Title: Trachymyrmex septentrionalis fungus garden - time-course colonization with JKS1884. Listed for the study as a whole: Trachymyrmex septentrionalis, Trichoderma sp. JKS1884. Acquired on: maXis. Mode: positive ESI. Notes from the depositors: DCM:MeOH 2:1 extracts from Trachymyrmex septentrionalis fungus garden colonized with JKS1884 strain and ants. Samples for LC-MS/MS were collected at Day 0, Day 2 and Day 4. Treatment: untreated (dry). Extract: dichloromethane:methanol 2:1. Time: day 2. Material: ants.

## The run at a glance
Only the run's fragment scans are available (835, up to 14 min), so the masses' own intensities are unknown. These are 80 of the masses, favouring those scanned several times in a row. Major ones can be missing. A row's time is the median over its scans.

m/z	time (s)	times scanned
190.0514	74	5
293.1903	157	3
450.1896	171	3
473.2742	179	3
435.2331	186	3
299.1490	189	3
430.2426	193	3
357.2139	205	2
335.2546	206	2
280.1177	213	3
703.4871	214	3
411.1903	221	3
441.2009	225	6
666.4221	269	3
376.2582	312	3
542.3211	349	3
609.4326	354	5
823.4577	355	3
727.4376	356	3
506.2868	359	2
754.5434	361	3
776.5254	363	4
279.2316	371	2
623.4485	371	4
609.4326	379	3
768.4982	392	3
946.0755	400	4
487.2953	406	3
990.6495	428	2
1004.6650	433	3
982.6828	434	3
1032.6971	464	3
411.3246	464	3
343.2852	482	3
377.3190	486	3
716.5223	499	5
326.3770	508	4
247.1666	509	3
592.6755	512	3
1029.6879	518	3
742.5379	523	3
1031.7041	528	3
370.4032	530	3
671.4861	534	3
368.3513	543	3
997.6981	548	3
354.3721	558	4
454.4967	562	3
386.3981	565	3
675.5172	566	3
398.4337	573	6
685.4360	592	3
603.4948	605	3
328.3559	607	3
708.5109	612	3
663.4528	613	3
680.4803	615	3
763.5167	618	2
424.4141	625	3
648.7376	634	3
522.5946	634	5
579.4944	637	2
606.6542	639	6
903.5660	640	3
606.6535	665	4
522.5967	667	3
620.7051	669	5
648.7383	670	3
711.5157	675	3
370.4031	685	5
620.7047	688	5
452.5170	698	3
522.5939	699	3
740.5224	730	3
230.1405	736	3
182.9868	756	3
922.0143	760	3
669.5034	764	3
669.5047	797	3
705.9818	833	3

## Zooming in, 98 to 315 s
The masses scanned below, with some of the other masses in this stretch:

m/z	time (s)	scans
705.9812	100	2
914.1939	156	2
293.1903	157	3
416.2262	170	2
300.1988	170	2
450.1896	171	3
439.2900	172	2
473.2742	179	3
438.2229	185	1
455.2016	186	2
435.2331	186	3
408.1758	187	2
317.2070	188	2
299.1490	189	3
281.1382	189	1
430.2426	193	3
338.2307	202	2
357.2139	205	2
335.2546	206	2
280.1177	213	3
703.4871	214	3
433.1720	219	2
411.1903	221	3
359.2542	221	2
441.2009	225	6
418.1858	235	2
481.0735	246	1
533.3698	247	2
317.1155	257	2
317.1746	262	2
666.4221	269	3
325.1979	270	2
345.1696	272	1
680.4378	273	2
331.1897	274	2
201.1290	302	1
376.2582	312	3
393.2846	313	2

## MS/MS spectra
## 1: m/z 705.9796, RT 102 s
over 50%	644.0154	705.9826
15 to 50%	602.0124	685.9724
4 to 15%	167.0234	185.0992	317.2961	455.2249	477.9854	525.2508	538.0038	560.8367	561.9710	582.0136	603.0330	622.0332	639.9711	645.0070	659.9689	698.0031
Best formula C19H22FNO20S2 as [M+K]+; not identified further.
Annotated peaks:
- m/z 705.9826 C19H22FKNO20S2+ precursor
- m/z 685.9724 C19H21KNO20S2+ (loss of HF)
- m/z 645.0070 C18H21FKNO19S+•
- m/z 644.0154 C19H22FKO19S+•
- m/z 622.0332 C19H21KNO20+ (loss of HFS2)
- m/z 603.0330 C19H20FO19S+

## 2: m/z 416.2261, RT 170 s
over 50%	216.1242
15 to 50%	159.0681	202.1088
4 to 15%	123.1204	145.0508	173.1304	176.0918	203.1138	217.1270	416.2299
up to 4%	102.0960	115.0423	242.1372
Ion C20H34NO8+, likely [M+H]+ of C20H33NO8; structure open.
Annotated peaks:
- m/z 416.2299 C20H34NO8+ precursor
- m/z 216.1242 C10H18NO4+
- m/z 202.1088 C9H16NO4+
- m/z 176.0918 C7H14NO4+
- m/z 159.0681 C10H9NO+•
- m/z 145.0508 C6H9O4+
Possible structures for C20H33NO8 [M+H]+ (probability):
- 17% COC(=O)CCC(=O)OCCN1C(C)(C)CC(OC(=O)CCC(=O)O)CC1(C)C (in silico)
- 83% something else

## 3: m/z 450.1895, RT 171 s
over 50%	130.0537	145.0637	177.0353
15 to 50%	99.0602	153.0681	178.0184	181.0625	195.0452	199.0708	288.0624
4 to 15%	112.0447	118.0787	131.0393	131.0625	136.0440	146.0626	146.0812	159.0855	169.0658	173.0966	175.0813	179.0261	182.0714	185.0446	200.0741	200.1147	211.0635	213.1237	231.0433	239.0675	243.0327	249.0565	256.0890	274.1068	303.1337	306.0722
Ion C18H32N3O8S+, likely [M+H]+ of C18H31N3O8S; structure open.
Annotated peaks:
- m/z 303.1337 C16H19N2O4+
- m/z 274.1068 C7H20N3O6S+
- m/z 249.0565 C8H13N2O5S+
- m/z 243.0327 C10H11O5S+
- m/z 239.0675 C10H11N2O5+
- m/z 231.0433 C8H11N2O4S+
- m/z 213.1237 C10H17N2O3+
- m/z 211.0635 C7H15O5S+
- m/z 185.0446 C8H9O5+
- m/z 182.0714 C11H8N3+
- m/z 181.0625 C8H9N2O3+
- m/z 178.0184 C5H8NO4S+
- m/z 173.0966 C12H13O+
- m/z 159.0855 C8H15OS+
- m/z 146.0812 C6H12NO3+
- m/z 145.0637 C8H7N3+•
- m/z 136.0440 C4H10NO2S+
- m/z 130.0537 C8H6N2+•

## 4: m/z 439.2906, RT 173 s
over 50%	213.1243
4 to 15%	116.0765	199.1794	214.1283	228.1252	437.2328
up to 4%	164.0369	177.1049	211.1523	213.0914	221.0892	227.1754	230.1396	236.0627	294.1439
Ion C22H39N4O5+, likely [M+H]+ of C22H38N4O5; structure open.
Annotated peaks:
- m/z 228.1252 C11H18NO4+
- m/z 213.1243 C10H17N2O3+
Possible structures for C22H38N4O5 [M+H]+ (probability):
- 15% CCC(C)C(N)C(=O)NC(CC(C)C)C(=O)N1CCCC1C(=O)N1CCCC1C(=O)O
- 6% CCC(C)C(NC(=O)C(N)CC(C)C)C(=O)N1CCCC1C(=O)N1CCCC1C(=O)O (in silico)
- 5% CC(C)CC(N)C(=O)NC(CC(C)C)C(=O)N1CCCC1C(=O)N1CCCC1C(=O)O (in silico)
- 4% CCC(C)C(N)C(=O)NC(C(=O)N1CCCC1C(=O)N1CCCC1C(=O)O)C(C)CC (in silico)
- 70% something else

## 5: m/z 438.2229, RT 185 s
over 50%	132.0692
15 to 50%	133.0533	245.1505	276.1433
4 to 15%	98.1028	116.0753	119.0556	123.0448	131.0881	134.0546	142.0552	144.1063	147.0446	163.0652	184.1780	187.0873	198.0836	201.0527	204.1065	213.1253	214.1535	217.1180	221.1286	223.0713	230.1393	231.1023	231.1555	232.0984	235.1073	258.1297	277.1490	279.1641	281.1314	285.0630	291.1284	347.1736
Ion C21H32N3O7+, likely [M+H]+ of C21H31N3O7; structure open. This scan alone may not settle the call.
Annotated peaks:
- m/z 245.1505 C11H21N2O4+
- m/z 232.0984 C13H14NO3+
- m/z 231.1023 C14H15O3+
- m/z 230.1393 C11H20NO4+
- m/z 223.0713 C10H11N2O4+
- m/z 221.1286 C12H17N2O2+
- m/z 217.1180 C9H17N2O4+
- m/z 213.1253 C10H17N2O3+
- m/z 201.0527 C7H9N2O5+
- m/z 187.0873 C11H11N2O+
- m/z 147.0446 C9H7O2+
- m/z 133.0533 C8H7NO+•
- m/z 132.0692 C8H8N2+•
- m/z 123.0448 C7H7O2+
Possible structures (probability):
- 6% CC(C)CC(NC(=O)C(N)CC(CO)C(=O)O)C(=O)NC(Cc1ccccc1)C(=O)O as [M+H]+ (in silico)
- 4% Pyloricidin C, CC(C)CC(N)C(=O)NC(CO)C(O)C(O)C(O)C(=O)NC(CC(=O)O)c1ccccc1 as [M+H-H2O]+
- 90% something else

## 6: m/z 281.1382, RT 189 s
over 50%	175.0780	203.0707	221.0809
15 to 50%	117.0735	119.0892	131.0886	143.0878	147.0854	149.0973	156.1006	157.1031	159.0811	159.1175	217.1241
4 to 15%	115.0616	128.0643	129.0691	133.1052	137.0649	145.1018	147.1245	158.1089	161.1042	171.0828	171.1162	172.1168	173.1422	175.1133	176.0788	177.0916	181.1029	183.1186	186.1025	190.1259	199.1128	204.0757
The ion is C15H21O5+. Class: Prenol lipids. This scan alone may not settle the call.
Annotated peaks:
- m/z 221.0809 C12H13O4+ (loss of C3H8O)
- m/z 217.1241 C14H17O2+ (loss of CH2O2 + H2O)
- m/z 203.0707 C12H11O3+
- m/z 199.1128 C14H15O+
- m/z 183.1186 C14H15+
- m/z 181.1029 C14H13+
- m/z 177.0916 C11H13O2+
- m/z 175.1133 C12H15O+
- m/z 159.1175 C12H15+
- m/z 159.0811 C11H11O+
- m/z 157.1031 C12H13+
- m/z 149.0973 C10H13O+
- m/z 145.1018 C11H13+
Possible structures for C15H20O5 [M+H]+ (probability):
- 14% Koningic acid, CC(C)C1CCC2(CO2)C2C(=O)OCC(C(=O)O)=CC12
- 11% CC(C)C1CCC2=C(C(=O)OC2)C1C=C(CO)C(=O)O
- 75% something else

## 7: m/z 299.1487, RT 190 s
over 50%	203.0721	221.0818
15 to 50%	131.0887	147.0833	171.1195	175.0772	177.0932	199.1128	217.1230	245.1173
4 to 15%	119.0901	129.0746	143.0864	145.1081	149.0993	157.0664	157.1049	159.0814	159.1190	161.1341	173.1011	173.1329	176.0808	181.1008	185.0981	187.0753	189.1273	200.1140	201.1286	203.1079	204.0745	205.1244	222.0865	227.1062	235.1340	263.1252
[M+H]+ of Hydroheptilidic-acid (C15H22O6); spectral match. CC(C)C1CCC2(O)COC(=O)C2C1C=C(CO)C(=O)O.
Annotated peaks:
- m/z 245.1173 C15H17O3+ (loss of 3 H2O)
- m/z 235.1340 C14H19O3+ (loss of CH2O2 + H2O)
- m/z 221.0818 C12H13O4+
- m/z 217.1230 C14H17O2+
- m/z 205.1244 C13H17O2+ (loss of C2H6O4)
- m/z 203.0721 C12H11O3+
- m/z 201.1286 C14H17O+
- m/z 199.1128 C14H15O+
- m/z 189.1273 C13H17O+
- m/z 185.0981 C13H13O+
- m/z 173.1329 C13H17+
- m/z 159.0814 C11H11O+
- m/z 143.0864 C11H11+

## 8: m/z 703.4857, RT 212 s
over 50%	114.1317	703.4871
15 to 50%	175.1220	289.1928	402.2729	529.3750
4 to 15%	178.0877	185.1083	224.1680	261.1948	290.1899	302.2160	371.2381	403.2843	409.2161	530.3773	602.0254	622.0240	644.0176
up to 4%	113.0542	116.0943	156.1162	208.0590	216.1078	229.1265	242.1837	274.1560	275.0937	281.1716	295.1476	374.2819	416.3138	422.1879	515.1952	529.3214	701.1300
Best ion formula, uncertain: C36H63N8O6+.
Annotated peaks:
- m/z 703.4871 C36H63N8O6+ precursor
- m/z 402.2729 C18H36N5O5+
- m/z 374.2819 C22H36N3O2+
- m/z 289.1928 C17H25N2O2+
- m/z 274.1560 C15H20N3O2+
- m/z 185.1083 C12H13N2+
- m/z 178.0877 C10H12NO2+
Possible structures for C36H62N8O6 [M+H]+ (probability):
- 16% CCC(C)C(C(=O)NC(CCCN=C(N)N)C(=O)O)N(C)C(=O)C(CC(C)C)NC(=O)C(Cc1ccccc1)NC(=O)C(CC(C)C)N(C)C
- 84% something else

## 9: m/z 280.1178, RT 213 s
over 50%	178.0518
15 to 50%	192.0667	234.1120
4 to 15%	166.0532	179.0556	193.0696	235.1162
Ion C14H18NO5+, likely [M+H]+ of C14H17NO5; structure open.
Annotated peaks:
- m/z 192.0667 C10H10NO3+ (loss of C4H8O2)
- m/z 178.0518 C9H8NO3+
Possible structures for C14H17NO5 [M+H]+ (probability):
- 22% CC(C)CC(C(=O)O)N1Cc2c(O)cc(O)cc2C1=O (in silico)
- 78% something else

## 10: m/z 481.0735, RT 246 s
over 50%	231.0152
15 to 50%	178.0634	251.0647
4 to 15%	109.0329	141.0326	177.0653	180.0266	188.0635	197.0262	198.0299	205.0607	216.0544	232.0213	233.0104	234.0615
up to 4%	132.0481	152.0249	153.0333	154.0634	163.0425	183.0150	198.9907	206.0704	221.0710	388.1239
Ion C20H21N2O8S2+, likely [M+H]+ of C20H20N2O8S2; structure open.
Annotated peaks:
- m/z 251.0647 C15H11N2S+
- m/z 205.0607 C10H9N2O3+
- m/z 178.0634 C10H10O3+•
- m/z 141.0326 C2H9N2O3S+
- m/z 109.0329 C3H9O2S+
Possible structures for C20H20N2O8S2 [M+H]+ (probability):
- 18% Gliovirin, COc1ccc(C2SSC34CC56OC5C=CC(O)C6ON3C(=O)C2NC4=O)c(O)c1OC
- 6% COc1ccc(C2SC3NC(=O)C4(CC56OC5C=CC(O)C6ON4C3=O)S2)c(O)c1OC
- 76% something else

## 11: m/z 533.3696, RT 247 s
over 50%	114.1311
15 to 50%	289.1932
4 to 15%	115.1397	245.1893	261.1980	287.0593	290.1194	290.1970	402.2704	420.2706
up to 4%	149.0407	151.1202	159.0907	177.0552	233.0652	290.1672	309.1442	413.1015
Best ion formula, uncertain: C29H49N4O5+. Some main peaks are unassigned, so the spectrum may be mixed.

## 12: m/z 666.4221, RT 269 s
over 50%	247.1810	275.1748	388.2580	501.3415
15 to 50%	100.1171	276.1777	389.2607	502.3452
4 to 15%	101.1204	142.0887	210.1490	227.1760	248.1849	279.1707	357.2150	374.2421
Ion C37H56N5O6+, likely [M+H]+ of C37H55N5O6; structure open. Class: Carboxylic acids and derivatives.
Annotated peaks:
- m/z 501.3415 C34H45O3+
- m/z 388.2580 C17H34N5O5+
- m/z 374.2421 C16H32N5O5+
- m/z 357.2150 C16H29N4O5+
- m/z 279.1707 C15H23N2O3+
- m/z 247.1810 C15H23N2O+
- m/z 227.1760 C12H23N2O2+
- m/z 210.1490 C12H20NO2+

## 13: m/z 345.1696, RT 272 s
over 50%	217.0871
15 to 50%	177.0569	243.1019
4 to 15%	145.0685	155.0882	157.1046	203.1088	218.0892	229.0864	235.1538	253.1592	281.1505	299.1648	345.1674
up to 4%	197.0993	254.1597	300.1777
Ion C20H25O5+, likely [M+H]+ of C20H24O5; structure open. Class: Prenol lipids.
Annotated peaks:
- m/z 345.1674 C20H25O5+ precursor
- m/z 299.1648 C19H23O3+ (loss of CH2O2)
- m/z 253.1592 C18H21O+ (loss of C2H4O4)
- m/z 243.1019 C15H15O3+
- m/z 229.0864 C14H13O3+
- m/z 217.0871 C13H13O3+
- m/z 203.1088 C13H15O2+
Possible structures for C20H24O5 [M+H]+ (probability):
- 19% CC(C(=O)O)c1ccc2c(c1)C(=O)CC1C(C)(C(=O)O)CCCC21C (in silico)
- 5% CC1(C(=O)O)CCCC2(C)C3=C(CCC12)C(=O)C1=C(CC3)C(=O)OC1
- 76% something else

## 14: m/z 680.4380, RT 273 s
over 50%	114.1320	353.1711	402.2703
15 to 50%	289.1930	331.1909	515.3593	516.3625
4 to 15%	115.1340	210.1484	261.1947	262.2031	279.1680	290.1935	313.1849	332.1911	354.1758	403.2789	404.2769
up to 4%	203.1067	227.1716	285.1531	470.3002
Best ion formula, uncertain: C38H58N5O6+.
Annotated peaks:
- m/z 516.3625 C33H46N3O2+
- m/z 515.3593 C29H47N4O4+
- m/z 403.2789 C27H35N2O+
- m/z 402.2703 C27H34N2O+•
- m/z 289.1930 C17H25N2O2+
- m/z 279.1680 C10H23N4O5+

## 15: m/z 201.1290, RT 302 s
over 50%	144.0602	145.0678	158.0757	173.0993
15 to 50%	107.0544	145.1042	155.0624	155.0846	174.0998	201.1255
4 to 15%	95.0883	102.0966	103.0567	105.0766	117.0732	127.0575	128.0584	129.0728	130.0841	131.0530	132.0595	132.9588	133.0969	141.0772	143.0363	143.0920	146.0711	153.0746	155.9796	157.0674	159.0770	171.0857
Neutral losses: C2H4 to 173.0993, C4H8 to 145.0678.

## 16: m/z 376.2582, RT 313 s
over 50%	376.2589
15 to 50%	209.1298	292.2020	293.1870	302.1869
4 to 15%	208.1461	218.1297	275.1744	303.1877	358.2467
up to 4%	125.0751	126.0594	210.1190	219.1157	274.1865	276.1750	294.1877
The ion is C21H34N3O3+. Class: Benzene and substituted derivatives.
Annotated peaks:
- m/z 376.2589 C21H34N3O3+ precursor
- m/z 302.1869 C17H24N3O2+ (loss of C4H10O)
- m/z 293.1870 C16H25N2O3+ (loss of C5H9N)
- m/z 292.2020 C16H26N3O2+ (loss of C5H8O)
- m/z 218.1297 C12H16N3O+
- m/z 209.1298 C11H17N2O2+
- m/z 208.1461 C11H18N3O+

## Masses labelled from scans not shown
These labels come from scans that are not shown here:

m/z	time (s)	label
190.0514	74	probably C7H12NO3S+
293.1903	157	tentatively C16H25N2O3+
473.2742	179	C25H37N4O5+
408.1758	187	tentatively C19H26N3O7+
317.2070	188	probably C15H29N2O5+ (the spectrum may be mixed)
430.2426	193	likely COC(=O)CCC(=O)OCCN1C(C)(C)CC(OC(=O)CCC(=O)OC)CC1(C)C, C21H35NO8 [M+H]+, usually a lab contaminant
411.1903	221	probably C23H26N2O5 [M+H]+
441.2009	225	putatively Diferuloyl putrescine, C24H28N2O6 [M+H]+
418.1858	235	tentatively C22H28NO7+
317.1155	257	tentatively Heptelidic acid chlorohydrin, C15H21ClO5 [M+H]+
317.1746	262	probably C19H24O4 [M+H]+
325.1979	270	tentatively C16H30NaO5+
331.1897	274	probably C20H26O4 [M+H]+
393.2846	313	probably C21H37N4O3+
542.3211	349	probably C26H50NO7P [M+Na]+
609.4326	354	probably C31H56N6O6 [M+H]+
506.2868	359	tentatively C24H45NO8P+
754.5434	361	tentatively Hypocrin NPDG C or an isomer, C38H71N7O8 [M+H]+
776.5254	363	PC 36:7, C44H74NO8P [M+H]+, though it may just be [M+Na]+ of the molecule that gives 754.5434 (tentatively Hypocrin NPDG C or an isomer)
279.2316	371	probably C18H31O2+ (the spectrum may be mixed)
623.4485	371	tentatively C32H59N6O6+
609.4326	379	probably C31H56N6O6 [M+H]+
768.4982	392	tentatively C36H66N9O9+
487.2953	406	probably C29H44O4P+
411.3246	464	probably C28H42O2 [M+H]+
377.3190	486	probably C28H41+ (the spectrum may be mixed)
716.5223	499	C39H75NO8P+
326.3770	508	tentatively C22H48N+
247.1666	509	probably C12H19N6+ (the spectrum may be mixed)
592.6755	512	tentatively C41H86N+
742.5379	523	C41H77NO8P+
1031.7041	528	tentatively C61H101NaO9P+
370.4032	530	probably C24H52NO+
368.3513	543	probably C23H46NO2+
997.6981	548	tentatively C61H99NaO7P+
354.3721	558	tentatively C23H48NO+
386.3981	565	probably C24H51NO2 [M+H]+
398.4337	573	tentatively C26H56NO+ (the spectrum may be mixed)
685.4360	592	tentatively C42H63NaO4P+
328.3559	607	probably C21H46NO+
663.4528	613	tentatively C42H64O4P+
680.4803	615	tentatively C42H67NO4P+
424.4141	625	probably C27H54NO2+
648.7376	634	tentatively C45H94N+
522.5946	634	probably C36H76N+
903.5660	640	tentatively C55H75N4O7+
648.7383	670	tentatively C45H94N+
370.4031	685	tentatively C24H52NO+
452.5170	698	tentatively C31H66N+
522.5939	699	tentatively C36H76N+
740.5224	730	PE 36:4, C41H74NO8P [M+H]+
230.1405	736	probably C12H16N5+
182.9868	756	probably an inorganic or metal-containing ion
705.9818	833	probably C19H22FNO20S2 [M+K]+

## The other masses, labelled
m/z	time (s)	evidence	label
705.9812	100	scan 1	probably C19H22FNO20S2 [M+K]+
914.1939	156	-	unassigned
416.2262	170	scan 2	probably C20H33NO8 [M+H]+
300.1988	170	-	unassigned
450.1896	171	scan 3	probably C18H31N3O8S [M+H]+
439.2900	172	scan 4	probably C22H38N4O5 [M+H]+
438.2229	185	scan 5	probably C21H31N3O7 [M+H]+
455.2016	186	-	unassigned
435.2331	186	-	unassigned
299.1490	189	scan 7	putatively Hydroheptilidic-acid, C15H22O6 [M+H]+
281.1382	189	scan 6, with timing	probably [M+H-H2O]+ of the molecule that gives 299.1490 (putatively Hydroheptilidic-acid)
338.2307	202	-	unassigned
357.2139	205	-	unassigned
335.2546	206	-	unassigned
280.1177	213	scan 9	probably C14H17NO5 [M+H]+
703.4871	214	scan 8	tentatively C36H63N8O6+
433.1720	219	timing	probably [M+Na]+ of the molecule that gives 411.1903 (C23H26N2O5)
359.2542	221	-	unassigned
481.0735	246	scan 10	probably C20H20N2O8S2 [M+H]+
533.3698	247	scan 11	tentatively C29H49N4O5+ (the spectrum may be mixed)
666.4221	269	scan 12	probably C37H55N5O6 [M+H]+
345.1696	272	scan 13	probably C20H24O5 [M+H]+
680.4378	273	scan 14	tentatively C38H58N5O6+
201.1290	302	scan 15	unassigned
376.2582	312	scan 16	C21H34N3O3+
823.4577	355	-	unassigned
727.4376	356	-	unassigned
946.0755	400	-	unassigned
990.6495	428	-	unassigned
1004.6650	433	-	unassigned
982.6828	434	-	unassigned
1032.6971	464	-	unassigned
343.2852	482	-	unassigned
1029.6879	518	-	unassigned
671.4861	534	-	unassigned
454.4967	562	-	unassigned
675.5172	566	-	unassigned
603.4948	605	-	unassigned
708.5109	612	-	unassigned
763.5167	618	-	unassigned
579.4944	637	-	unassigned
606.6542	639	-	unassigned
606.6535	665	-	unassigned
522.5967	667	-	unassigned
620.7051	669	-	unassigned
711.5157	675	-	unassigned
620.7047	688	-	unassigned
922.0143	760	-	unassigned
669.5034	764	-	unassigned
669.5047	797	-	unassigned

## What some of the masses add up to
- At 189 s, 2 masses probably come from one molecule, putatively Hydroheptilidic-acid (C15H22O6): 299.1490 [M+H]+ and 281.1382 [M+H-H2O]+.
- At 221 s, 2 masses probably come from one molecule, C23H26N2O5: 411.1903 [M+H]+ and 433.1720 [M+Na]+.